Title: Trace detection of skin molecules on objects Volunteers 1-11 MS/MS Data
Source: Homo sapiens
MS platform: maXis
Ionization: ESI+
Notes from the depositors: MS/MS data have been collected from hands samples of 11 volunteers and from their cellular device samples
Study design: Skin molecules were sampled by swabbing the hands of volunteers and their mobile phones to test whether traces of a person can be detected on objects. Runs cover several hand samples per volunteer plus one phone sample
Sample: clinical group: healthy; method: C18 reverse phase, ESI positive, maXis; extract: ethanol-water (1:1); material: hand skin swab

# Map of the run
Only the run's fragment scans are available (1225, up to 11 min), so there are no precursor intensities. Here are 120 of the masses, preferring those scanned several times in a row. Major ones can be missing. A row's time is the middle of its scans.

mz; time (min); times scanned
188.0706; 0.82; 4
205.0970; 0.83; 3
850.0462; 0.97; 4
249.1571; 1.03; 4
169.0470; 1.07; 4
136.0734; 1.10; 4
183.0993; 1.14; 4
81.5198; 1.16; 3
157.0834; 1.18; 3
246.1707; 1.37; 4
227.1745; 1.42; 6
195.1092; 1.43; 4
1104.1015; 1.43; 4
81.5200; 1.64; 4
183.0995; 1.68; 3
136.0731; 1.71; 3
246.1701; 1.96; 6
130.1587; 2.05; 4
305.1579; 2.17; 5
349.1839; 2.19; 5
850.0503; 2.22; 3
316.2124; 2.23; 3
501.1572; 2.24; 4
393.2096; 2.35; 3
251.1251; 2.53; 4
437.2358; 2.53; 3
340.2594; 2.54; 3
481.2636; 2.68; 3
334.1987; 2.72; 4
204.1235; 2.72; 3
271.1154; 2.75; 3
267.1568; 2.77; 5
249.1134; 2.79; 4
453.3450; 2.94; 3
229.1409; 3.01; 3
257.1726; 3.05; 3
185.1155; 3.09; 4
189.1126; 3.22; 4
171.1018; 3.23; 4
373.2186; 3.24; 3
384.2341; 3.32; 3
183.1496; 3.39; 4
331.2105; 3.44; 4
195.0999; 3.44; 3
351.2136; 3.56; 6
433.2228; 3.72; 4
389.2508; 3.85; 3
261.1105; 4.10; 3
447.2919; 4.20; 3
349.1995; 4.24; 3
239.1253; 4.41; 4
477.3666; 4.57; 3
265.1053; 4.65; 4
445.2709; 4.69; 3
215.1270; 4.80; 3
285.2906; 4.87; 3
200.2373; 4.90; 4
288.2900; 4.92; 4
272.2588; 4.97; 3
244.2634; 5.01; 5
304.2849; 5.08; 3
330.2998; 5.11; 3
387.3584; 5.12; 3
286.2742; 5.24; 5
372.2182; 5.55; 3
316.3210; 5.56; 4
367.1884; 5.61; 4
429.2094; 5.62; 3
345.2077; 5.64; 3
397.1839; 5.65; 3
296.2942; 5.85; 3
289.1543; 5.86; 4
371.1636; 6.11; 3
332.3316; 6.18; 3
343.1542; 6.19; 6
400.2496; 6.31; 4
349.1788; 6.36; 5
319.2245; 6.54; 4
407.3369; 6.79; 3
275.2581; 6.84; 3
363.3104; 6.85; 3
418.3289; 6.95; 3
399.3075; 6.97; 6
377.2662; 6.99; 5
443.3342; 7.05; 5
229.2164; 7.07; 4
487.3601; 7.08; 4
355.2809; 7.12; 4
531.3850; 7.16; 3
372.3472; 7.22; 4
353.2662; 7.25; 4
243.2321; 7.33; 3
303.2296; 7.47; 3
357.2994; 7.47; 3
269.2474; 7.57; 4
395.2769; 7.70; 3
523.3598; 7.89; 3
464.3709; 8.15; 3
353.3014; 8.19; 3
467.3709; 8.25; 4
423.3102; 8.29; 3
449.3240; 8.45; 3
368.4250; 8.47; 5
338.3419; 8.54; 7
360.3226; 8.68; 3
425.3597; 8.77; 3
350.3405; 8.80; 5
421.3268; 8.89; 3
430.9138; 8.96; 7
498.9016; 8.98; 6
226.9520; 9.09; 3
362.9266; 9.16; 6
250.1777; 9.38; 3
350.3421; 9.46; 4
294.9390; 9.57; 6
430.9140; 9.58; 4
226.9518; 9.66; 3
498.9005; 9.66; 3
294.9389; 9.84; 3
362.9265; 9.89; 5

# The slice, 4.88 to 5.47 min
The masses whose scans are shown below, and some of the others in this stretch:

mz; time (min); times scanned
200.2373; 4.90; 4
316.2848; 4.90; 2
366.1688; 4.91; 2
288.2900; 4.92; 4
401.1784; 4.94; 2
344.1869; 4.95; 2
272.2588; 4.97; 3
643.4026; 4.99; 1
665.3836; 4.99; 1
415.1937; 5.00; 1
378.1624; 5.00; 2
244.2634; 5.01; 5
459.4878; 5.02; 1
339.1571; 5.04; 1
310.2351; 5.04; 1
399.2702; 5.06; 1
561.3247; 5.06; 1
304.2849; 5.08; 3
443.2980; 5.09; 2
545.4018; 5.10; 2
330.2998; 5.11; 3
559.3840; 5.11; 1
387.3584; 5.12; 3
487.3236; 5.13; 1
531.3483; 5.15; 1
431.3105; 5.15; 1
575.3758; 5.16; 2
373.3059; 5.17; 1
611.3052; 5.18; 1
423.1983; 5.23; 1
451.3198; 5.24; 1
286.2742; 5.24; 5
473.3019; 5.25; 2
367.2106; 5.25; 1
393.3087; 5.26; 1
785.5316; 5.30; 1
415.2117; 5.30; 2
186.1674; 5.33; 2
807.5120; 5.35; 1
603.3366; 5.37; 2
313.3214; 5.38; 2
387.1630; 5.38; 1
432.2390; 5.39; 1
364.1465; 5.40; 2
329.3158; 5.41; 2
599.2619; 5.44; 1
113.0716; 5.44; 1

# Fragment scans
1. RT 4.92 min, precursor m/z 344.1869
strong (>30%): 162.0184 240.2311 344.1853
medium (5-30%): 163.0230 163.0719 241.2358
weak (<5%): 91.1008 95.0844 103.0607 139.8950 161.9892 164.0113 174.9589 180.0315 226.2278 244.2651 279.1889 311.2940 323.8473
Ion formula C15H31NNaO4S+; adduct and structure open.

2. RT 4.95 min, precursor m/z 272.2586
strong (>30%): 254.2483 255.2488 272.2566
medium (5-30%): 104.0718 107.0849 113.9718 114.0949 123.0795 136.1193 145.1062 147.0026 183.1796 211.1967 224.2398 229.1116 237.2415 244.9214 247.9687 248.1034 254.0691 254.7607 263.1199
Tentative composition C16H34NO2+. This scan alone may not settle the call.

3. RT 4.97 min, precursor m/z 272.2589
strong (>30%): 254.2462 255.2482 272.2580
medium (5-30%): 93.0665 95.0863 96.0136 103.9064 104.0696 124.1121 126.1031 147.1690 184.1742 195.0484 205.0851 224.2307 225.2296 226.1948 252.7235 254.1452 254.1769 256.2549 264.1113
Tentative composition C16H34NO2+. This scan alone may not settle the call.

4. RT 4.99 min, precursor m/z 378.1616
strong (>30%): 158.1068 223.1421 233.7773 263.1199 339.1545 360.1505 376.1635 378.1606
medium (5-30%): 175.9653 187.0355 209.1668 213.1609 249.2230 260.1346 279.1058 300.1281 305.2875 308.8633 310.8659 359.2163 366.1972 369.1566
Not annotated.

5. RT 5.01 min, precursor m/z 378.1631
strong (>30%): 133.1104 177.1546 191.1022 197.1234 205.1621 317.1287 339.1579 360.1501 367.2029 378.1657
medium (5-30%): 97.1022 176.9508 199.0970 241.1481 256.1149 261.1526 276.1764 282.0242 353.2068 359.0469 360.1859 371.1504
Mass differences fit H2O to 360.1501. By mass alone: 97.1022 C7H13+.

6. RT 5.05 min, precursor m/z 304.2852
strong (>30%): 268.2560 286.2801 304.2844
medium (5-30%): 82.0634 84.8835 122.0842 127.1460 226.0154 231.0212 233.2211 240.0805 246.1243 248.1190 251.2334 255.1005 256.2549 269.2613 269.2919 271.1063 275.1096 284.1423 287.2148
Tentative composition C17H38NO3+. This scan alone may not settle the call. Much of the strong signal is not assigned to this ion.

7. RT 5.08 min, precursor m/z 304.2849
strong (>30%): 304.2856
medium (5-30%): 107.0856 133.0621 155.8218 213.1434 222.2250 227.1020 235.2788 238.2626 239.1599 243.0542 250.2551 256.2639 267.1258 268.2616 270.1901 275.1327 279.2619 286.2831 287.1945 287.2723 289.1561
Tentative composition C17H38NO3+. This scan alone may not settle the call.

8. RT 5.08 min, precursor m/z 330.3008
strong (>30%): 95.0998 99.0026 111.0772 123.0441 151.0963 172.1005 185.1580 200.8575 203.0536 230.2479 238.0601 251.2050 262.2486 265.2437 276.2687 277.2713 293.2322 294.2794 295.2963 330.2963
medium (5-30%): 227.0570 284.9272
Tentative composition C19H40NO3+. This scan alone may not settle the call. Much of the strong signal is not assigned to this ion.

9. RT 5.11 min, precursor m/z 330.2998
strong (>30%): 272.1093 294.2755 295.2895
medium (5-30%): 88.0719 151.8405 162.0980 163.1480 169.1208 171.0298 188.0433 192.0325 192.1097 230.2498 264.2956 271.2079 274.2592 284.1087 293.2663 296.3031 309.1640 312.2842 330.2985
Mass differences fit 2 H2O to 294.2755.

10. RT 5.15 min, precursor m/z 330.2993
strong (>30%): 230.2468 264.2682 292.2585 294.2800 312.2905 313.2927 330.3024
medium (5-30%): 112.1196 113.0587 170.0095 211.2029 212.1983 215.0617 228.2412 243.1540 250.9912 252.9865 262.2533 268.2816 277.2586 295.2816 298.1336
Not annotated.

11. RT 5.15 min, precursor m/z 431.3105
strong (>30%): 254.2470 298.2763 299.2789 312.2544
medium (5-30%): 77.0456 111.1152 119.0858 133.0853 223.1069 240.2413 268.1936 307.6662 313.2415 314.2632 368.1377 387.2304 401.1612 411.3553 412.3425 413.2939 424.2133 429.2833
By mass alone: 119.0858 C9H11+.

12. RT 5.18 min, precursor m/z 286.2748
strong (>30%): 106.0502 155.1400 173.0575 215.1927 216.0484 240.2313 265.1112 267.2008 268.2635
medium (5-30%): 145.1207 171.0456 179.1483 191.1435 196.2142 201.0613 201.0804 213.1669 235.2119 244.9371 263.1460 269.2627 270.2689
Mass differences fit C2H6O to 240.2313.

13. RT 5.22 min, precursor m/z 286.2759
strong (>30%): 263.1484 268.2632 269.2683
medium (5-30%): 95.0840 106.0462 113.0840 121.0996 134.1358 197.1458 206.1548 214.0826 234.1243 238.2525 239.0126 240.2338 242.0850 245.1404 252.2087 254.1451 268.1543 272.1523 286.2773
C17H36NO2+; most likely C17H35NO2 as [M+H]+. No structure assigned.

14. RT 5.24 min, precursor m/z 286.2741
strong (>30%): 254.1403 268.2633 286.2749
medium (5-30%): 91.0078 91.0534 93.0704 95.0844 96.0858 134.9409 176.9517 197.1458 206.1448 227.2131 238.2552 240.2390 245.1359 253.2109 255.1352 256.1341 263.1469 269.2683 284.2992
Ion formula C17H36NO2+; adduct and structure open. This scan alone may not settle the call.

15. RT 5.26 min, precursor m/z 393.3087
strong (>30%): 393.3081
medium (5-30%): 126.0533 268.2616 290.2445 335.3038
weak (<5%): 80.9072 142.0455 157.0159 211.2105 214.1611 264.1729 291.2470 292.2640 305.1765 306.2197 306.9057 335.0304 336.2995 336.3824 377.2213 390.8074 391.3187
Tentative composition C21H42N2NaO3+. Confidence 0.51.
Fragment ions: 126.0533 = C4H9NNaO2+; 268.2616 = C17H34NO+; 290.2445 = C17H33NNaO+; 292.2640 = C19H34NO+; 393.3081 = C21H42N2NaO3+ (precursor)
Candidates for C21H42N2O3 [M+Na]+, with the chance of each: Myristamidopropyl betaine, CCCCCCCCCCCCCC(=O)NCCC[N+](C)(C)CC(=O)[O-] (48%); other (52%)

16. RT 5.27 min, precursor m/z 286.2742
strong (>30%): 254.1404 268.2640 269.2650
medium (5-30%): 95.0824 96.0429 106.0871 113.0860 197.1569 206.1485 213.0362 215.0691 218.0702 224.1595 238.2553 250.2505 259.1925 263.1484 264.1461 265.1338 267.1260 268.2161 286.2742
Tentative composition C17H36NO2+. This scan alone may not settle the call. Much of the strong signal is not assigned to this ion.

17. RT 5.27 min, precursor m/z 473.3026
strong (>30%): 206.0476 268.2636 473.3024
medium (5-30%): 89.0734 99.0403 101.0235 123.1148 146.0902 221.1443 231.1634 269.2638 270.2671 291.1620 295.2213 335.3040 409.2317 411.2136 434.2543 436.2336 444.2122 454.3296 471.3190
By mass alone: 101.0235 C4H5O3+.

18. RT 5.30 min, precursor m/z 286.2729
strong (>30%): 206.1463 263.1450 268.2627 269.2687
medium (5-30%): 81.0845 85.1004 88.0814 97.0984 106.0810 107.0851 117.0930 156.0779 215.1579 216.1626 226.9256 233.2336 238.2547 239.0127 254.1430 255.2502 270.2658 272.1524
By mass alone: 85.1004 C6H13+.

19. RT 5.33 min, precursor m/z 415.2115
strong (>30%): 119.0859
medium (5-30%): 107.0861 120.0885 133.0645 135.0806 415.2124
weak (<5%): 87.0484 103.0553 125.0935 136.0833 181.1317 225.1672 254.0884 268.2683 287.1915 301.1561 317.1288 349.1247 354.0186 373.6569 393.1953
C22H32NaO6+; most likely C22H32O6 as [M+Na]+. No structure assigned. This scan alone may not settle the call. Confidence 0.75.
Fragment ions: 103.0553 = C8H7+; 107.0861 = C8H11+; 119.0859 = C9H11+; 133.0645 = C9H9O+; 135.0806 = C9H11O+; 415.2124 = C22H32NaO6+ (precursor)
Candidates for C22H32O6 [M+Na]+, with the chance of each: CC(=O)OC1(C)C(OC(=O)C2(C)OC2C)CCC2(C)CC(=O)C(=C(C)C)CC21 (39%); other (61%)

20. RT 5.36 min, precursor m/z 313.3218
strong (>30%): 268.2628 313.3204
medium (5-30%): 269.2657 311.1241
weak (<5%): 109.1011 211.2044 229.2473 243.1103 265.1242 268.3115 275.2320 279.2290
C19H41N2O+; most likely C19H40N2O as [M+H]+. No structure assigned. This scan alone may not settle the call. Confidence 0.75.
Fragment ions: 109.1011 = C8H13+; 211.2044 = C14H27O+; 268.2628 = C17H34NO+ loss of C2H7N; 313.3204 = C19H41N2O+ (precursor)

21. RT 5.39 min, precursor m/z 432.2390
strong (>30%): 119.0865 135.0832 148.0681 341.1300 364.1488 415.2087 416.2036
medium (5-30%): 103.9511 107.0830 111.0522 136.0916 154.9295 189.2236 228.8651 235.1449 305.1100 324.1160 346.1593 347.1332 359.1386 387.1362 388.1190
Mass differences fit NH3 to 415.2087. By mass alone: 119.0865 C9H11+.

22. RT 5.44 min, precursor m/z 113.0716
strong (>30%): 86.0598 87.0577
C5H9N2O+; most likely C5H8N2O as [M+H]+. No structure assigned. Confidence 0.87.
Fragment ions: 86.0598 = C4H8NO+ loss of HCN

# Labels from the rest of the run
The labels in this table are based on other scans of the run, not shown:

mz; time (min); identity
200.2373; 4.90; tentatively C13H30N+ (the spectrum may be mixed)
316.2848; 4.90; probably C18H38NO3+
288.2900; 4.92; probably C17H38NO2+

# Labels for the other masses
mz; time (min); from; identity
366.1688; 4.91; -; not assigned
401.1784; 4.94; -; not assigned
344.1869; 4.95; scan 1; probably C15H31NNaO4S+
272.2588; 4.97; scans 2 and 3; tentatively C16H34NO2+
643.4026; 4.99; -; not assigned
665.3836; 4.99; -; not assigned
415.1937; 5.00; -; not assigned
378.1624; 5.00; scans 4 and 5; not assigned
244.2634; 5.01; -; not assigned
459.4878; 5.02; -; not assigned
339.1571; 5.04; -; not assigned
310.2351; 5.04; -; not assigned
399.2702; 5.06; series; probably an ethoxylated polymer, one of a series 44.026 Da apart in neutral mass
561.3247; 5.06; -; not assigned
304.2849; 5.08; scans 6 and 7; tentatively C17H38NO3+ (the spectrum may be mixed)
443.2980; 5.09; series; probably an ethoxylated polymer, one of a series 44.026 Da apart in neutral mass
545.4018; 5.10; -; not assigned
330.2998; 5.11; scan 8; tentatively C19H40NO3+ (the spectrum may be mixed)
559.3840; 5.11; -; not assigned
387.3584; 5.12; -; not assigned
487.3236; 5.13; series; probably an ethoxylated polymer, one of a series 44.026 Da apart in neutral mass
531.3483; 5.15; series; probably an ethoxylated polymer, one of a series 44.026 Da apart in neutral mass
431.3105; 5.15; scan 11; not assigned
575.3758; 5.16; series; probably an ethoxylated polymer, one of a series 44.026 Da apart in neutral mass
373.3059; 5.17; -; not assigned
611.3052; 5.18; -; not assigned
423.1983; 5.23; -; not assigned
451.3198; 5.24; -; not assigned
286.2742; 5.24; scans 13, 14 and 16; probably C17H35NO2 [M+H]+
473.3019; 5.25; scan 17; not assigned
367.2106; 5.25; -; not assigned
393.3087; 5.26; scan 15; tentatively C21H42N2NaO3+
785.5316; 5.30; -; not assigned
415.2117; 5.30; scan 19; probably C22H32O6 [M+Na]+
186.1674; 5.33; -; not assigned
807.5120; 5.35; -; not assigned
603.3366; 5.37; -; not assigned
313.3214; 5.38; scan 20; probably C19H40N2O [M+H]+
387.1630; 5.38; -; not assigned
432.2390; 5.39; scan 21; not assigned
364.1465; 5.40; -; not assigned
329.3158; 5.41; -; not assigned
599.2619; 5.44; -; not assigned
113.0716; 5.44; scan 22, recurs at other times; probably C5H8N2O [M+H]+ (perhaps background, or a peak's tail)